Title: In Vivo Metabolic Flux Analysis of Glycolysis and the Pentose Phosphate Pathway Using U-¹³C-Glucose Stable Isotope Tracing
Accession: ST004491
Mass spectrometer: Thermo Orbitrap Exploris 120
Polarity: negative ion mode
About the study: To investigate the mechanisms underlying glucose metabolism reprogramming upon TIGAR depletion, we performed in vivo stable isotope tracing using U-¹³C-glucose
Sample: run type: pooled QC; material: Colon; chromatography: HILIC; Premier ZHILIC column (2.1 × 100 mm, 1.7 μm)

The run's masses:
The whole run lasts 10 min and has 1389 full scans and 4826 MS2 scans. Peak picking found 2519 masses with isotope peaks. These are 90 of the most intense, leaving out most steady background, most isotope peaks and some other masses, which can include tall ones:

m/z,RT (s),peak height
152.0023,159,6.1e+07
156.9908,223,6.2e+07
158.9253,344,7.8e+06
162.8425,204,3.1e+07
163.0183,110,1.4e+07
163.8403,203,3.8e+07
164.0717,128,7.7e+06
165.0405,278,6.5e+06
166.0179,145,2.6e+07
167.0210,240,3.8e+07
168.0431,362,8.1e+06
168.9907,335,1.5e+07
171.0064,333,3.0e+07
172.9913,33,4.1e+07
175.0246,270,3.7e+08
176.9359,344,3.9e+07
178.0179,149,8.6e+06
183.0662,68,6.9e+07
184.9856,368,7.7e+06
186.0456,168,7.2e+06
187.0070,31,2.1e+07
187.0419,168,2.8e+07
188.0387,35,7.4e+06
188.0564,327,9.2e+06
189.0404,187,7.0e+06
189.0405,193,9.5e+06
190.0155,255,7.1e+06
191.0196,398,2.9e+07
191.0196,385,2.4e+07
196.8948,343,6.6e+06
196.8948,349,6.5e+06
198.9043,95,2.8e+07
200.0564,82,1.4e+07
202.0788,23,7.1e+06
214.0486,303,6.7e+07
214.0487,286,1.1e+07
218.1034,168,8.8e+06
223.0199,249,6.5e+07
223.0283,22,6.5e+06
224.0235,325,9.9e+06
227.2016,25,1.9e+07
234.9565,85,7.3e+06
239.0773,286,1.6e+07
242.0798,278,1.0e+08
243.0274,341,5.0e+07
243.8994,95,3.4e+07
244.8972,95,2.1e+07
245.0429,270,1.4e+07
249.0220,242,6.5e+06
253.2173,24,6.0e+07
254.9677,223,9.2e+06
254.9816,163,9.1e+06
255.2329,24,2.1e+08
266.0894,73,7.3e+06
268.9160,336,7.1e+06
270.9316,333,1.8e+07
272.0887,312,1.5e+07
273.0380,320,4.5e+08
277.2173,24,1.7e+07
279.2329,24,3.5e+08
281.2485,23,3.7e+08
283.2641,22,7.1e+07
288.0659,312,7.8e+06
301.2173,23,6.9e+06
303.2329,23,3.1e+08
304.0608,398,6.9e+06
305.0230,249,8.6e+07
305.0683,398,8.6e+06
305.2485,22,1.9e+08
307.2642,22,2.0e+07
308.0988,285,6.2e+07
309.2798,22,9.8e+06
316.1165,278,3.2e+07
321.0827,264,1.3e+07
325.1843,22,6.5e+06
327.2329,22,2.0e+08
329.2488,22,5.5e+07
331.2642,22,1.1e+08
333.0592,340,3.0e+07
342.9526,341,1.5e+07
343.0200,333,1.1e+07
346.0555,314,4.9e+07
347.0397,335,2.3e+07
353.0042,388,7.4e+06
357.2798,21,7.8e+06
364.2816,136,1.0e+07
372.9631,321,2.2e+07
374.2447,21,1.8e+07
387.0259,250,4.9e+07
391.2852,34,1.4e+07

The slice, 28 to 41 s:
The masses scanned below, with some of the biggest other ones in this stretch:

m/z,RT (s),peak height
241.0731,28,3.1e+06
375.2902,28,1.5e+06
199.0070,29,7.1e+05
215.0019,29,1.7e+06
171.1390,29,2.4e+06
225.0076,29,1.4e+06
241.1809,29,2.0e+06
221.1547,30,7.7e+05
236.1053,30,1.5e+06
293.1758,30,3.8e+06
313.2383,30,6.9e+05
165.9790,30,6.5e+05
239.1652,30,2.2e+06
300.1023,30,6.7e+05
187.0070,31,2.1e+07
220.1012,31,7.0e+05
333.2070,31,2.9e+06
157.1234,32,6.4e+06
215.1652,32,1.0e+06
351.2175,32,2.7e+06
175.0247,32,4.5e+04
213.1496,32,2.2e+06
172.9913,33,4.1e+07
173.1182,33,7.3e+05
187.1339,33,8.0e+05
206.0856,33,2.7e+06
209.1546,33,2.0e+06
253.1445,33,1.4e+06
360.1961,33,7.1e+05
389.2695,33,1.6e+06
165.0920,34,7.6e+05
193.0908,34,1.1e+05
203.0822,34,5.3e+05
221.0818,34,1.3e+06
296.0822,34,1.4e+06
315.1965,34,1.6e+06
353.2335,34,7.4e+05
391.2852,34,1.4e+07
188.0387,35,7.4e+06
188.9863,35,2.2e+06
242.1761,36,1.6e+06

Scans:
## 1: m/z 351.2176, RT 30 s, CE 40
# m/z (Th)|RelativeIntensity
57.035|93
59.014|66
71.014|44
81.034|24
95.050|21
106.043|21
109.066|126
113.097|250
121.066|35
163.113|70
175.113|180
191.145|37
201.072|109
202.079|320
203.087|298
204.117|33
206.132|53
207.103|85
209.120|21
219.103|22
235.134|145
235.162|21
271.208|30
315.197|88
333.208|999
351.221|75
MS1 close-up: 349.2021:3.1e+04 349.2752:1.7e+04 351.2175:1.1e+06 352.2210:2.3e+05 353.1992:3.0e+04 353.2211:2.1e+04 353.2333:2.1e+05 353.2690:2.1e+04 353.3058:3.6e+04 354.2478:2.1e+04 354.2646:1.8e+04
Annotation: Likely formula C20H32O5 ([M-H]-, ion C20H31O5-). Class: Fatty Acyls.
Ranked candidates for C20H32O5 [M-H]-:
13,14-dihydro-15-keto Prostaglandin E2, CCCCCC(=O)CCC1C(O)CC(=O)C1CC=CCCCC(=O)O 22%
other 78%
Peak assignments:
m/z 351.221 C20H31O5- precursor
m/z 333.208 C20H29O4- (loss of H2O)
m/z 315.197 C20H27O3- (loss of 2 H2O)
m/z 235.134 C14H19O3-
m/z 207.103 C12H15O3-
m/z 175.113 C12H15O-
m/z 163.113 C11H15O-
m/z 113.097 C7H13O-
m/z 109.066 C7H9O-
m/z 71.014 C3H3O2-
m/z 59.014 C2H3O2-
m/z 57.035 C3H5O-

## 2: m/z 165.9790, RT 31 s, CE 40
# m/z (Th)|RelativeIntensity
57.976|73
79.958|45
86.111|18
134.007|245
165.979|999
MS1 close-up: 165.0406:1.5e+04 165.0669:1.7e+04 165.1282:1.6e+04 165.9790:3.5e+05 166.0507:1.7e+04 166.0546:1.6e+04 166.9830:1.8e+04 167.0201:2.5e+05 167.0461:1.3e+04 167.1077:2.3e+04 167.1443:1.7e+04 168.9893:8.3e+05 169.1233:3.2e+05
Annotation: [M-H]- of C7H5NS2, probably 2-Mercaptobenzothiazole, Sc1nc2ccccc2s1. Class: Benzothiazoles.
Ranked candidates for C7H5NS2 [M-H]-:
2-Mercaptobenzothiazole, Sc1nc2ccccc2s1 77%
1,2-benzodithiol-3-imine, N=c1ssc2ccccc12 6%
other 17%
Peak assignments:
m/z 165.979 C7H4NS2- precursor
m/z 134.007 C7H4NS- (loss of S)
m/z 57.976 CNS-

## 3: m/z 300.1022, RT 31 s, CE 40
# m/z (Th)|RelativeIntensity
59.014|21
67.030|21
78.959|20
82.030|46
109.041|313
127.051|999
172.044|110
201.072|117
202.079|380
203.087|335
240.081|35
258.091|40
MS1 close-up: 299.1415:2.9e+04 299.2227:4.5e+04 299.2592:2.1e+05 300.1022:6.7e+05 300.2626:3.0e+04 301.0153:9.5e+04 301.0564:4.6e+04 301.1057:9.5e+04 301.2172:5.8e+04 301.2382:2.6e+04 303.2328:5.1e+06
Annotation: Best ion formula, uncertain: C12H18N3O4S-.
Peak assignments:
m/z 258.091 C10H16N3O3S- (loss of C2H2O)
m/z 172.044 C7H10NO2S-
m/z 127.051 C5H7N2O2-
m/z 109.041 C5H5N2O-
m/z 82.030 C4H4NO-

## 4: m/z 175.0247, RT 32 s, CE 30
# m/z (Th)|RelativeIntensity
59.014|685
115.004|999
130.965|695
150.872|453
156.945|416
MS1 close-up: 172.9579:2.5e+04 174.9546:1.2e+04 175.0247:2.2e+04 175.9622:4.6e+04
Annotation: Ion formula C6H7O6-; adduct and structure open.
Peak assignments:
m/z 115.004 C4H3O4- (loss of C2H4O2)
m/z 59.014 C2H3O2-

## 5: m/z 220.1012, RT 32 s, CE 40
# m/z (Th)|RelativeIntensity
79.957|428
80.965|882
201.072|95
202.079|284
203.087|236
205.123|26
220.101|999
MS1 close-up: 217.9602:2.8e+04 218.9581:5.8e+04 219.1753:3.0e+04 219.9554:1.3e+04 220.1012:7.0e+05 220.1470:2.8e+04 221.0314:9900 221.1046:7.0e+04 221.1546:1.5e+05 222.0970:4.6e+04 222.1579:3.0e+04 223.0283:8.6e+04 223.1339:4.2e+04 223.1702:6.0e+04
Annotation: Likely formula C9H19NO3S ([M-H]-, ion C9H18NO3S-).
Ranked candidates for C9H19NO3S [M-H]-:
CAPS, O=S(=O)(O)CCCNC1CCCCC1 46%
other 54%
Peak assignments:
m/z 220.101 C9H18NO3S- precursor
m/z 80.965 HO3S-

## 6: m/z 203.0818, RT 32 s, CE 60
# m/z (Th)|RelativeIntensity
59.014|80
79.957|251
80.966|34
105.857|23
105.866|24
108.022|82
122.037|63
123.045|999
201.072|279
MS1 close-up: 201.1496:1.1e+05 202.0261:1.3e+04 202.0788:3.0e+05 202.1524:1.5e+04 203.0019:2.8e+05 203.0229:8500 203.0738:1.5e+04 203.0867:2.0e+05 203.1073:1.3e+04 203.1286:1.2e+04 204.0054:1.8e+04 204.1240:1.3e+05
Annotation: Fragments with one fitting formula: 123.045 C7H7O2-, 59.014 C2H3O2-. The spectrum may be mixed.

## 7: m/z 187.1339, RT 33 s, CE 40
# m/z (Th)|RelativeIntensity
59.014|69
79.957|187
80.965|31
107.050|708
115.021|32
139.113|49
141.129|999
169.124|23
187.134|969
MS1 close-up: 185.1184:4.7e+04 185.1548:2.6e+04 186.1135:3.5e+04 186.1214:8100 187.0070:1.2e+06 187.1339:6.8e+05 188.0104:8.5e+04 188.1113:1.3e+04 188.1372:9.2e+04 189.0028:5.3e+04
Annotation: Ion formula C10H19O3-; adduct and structure open. Class: Fatty Acyls.
Peak assignments:
m/z 187.134 C10H19O3- precursor
m/z 141.129 C9H17O- (loss of CH2O2)
m/z 139.113 C9H15O- (loss of CH4O2)
m/z 107.050 C7H7O-
m/z 59.014 C2H3O2-

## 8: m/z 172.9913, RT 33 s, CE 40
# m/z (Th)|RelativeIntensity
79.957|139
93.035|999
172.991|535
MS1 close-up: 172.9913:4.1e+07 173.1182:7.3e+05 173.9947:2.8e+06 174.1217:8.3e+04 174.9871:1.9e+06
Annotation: Phenylsulfate, O=S(=O)(O)Oc1ccccc1; C6H6O4S, [M-H]-. No standard was run. Class: Organic sulfuric acids and derivatives.
Ranked candidates for C6H6O4S [M-H]-:
Phenylsulfate, O=S(=O)(O)Oc1ccccc1 91%
other 9%
Peak assignments:
m/z 172.991 C6H5O4S- precursor
m/z 93.035 C6H5O- from *Oc1ccccc1

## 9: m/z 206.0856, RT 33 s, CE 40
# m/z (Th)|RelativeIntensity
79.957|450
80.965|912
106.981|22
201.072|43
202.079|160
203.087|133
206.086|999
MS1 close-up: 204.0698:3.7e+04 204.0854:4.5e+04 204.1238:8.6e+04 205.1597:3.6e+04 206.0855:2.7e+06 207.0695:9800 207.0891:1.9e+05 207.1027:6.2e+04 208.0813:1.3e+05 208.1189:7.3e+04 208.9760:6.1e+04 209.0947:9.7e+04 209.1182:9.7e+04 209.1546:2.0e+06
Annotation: Likely formula C8H17NO3S ([M-H]-, ion C8H16NO3S-).
Ranked candidates for C8H17NO3S [M-H]-:
1-(cyclohexylamino)ethanesulfonic acid, CC(NC1CCCCC1)S(=O)(=O)O 8%
CHES, O=S(=O)(O)CCNC1CCCCC1 6%
other 86%
Peak assignments:
m/z 206.086 C8H16NO3S- precursor
m/z 80.965 HO3S-

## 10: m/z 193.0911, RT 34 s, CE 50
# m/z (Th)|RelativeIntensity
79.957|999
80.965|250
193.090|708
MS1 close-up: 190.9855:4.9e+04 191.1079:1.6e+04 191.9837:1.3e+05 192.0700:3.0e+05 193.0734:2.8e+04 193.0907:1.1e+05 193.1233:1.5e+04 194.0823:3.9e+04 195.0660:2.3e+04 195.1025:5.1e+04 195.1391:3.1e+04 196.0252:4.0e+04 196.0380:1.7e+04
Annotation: Likely formula C8H18O3S ([M-H]-, ion C8H17O3S-). Class: Organic sulfonic acids and derivatives.
Ranked candidates for C8H18O3S [M-H]-:
octane-1-sulfonic acid, CCCCCCCCS(=O)(=O)O 48%
other 52%
Peak assignments:
m/z 193.090 C8H17O3S- precursor
m/z 80.965 HO3S-

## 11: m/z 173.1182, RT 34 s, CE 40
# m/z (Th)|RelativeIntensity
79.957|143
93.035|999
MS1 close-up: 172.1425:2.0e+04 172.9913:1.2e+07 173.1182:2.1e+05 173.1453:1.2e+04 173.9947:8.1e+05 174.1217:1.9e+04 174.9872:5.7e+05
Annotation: Likely formula C9H18O3 ([M-H]-, ion C9H17O3-). The spectrum may be mixed.
Peak assignments:
m/z 93.035 C6H5O-

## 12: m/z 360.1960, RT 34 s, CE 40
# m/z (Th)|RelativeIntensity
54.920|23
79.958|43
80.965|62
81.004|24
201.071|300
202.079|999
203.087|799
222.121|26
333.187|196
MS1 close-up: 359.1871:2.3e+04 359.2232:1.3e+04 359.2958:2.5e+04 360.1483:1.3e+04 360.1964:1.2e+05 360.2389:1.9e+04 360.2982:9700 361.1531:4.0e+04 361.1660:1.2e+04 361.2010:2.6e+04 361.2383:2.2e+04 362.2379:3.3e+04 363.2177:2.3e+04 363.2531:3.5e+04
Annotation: Tentative formulas, best first: C24H26NO2- 0.39.

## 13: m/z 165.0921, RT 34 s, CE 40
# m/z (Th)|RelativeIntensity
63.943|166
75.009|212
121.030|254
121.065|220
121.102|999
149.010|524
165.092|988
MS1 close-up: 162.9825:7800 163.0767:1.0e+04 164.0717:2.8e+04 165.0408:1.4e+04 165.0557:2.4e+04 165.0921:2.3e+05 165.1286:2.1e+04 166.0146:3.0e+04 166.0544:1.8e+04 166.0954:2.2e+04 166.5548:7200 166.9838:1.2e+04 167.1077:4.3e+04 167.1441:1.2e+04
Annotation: Ion formula C10H13O2-; adduct and structure open. Possibly formed in the source.
Peak assignments:
m/z 165.092 C10H13O2- precursor
m/z 121.102 C9H13- (loss of CO2)
m/z 121.065 C8H9O- (loss of C2H4O)
m/z 121.030 C7H5O2- (loss of C3H8)

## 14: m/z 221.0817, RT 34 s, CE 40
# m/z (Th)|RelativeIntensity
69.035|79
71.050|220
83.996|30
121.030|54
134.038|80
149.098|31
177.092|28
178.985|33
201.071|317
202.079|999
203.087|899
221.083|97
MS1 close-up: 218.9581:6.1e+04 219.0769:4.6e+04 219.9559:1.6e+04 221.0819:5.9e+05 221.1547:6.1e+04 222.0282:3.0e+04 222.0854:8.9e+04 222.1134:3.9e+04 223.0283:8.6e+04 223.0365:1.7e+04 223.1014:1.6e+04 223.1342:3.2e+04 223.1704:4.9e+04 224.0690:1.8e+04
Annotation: Fragments with one fitting formula: 71.050 C4H7O-, 69.035 C4H5O-.

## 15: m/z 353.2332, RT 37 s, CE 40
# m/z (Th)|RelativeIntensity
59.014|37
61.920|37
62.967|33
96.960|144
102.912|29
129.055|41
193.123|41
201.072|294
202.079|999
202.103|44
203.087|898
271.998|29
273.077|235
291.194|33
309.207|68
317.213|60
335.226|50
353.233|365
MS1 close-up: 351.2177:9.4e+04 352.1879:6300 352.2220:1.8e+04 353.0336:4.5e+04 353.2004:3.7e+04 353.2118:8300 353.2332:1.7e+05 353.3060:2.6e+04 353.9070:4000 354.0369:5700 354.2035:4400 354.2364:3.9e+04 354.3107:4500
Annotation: Best ion formula, uncertain: C20H33O5-. The call may need more than this one scan. Much of the strong signal is not assigned to this ion.

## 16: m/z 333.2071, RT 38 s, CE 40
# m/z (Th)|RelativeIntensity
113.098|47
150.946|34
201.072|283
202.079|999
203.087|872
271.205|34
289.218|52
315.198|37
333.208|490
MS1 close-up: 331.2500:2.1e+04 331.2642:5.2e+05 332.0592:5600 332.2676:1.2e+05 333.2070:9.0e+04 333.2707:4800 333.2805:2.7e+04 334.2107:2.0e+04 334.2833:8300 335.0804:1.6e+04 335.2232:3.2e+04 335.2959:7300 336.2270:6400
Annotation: Elutes with scan 1, and the two masses fit one molecule, C20H32O5, as [M-H]- there and [M-H-H2O]- here. So this ion is probably C20H29O4-.

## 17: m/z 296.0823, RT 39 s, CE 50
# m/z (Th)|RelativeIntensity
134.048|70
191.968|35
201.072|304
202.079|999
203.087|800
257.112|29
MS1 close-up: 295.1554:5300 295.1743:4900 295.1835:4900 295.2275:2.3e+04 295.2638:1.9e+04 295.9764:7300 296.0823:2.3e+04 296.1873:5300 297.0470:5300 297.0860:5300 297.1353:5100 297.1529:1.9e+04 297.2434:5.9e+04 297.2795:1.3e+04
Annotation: Ion formula C11H14N5O3S-; adduct and structure open. A better scan would help confirm this.

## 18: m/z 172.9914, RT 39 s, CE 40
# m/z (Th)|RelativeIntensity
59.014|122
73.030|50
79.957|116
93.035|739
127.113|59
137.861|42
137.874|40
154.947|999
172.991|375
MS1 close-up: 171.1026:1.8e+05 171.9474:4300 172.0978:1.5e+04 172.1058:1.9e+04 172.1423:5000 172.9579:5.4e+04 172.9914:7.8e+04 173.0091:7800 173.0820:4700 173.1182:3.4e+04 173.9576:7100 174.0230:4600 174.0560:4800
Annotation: Ion formula C6H5O4S-; adduct and structure open. A better scan would help confirm this. The spectrum may be mixed.

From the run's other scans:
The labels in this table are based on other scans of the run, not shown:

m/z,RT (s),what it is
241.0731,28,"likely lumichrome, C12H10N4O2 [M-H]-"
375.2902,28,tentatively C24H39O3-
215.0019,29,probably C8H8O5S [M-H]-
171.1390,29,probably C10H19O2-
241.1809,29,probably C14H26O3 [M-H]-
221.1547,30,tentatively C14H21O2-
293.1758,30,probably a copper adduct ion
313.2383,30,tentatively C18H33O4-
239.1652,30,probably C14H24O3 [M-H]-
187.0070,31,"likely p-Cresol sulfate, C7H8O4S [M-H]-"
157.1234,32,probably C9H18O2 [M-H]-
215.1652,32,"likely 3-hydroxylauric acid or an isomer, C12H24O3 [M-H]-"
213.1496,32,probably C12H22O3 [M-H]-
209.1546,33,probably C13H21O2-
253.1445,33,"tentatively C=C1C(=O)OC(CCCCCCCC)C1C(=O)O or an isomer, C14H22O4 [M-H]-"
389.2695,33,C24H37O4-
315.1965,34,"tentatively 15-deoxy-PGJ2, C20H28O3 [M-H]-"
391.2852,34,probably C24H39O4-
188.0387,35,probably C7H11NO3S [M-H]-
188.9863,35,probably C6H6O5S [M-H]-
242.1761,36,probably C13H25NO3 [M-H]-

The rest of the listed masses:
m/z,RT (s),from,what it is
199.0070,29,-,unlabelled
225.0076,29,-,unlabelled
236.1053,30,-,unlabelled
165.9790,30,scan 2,"likely 2-Mercaptobenzothiazole, C7H5NS2 [M-H]-, usually a lab contaminant"
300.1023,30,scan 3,tentatively C12H18N3O4S-
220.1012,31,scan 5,probably C9H19NO3S [M-H]-
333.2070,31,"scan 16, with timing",probably [M-H-H2O]- of the molecule that gives 351.2175 (C20H32O5)
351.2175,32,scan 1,probably C20H32O5 [M-H]-
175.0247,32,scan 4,C6H7O6-
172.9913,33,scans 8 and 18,"Phenylsulfate, C6H6O4S [M-H]-"
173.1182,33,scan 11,probably C9H18O3 [M-H]- (the spectrum may be mixed)
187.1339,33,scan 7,C10H19O3-
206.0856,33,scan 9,probably C8H17NO3S [M-H]-
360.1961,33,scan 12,unlabelled
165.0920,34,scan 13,C10H13O2-
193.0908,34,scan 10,probably C8H18O3S [M-H]-
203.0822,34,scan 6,unlabelled
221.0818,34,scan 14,unlabelled
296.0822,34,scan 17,probably C11H14N5O3S-
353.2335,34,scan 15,tentatively C20H33O5- (the spectrum may be mixed)

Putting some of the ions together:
- At 32 s, 2 masses probably come from one molecule, C20H32O5: 351.2175 [M-H]- and 333.2070 [M-H-H2O]-.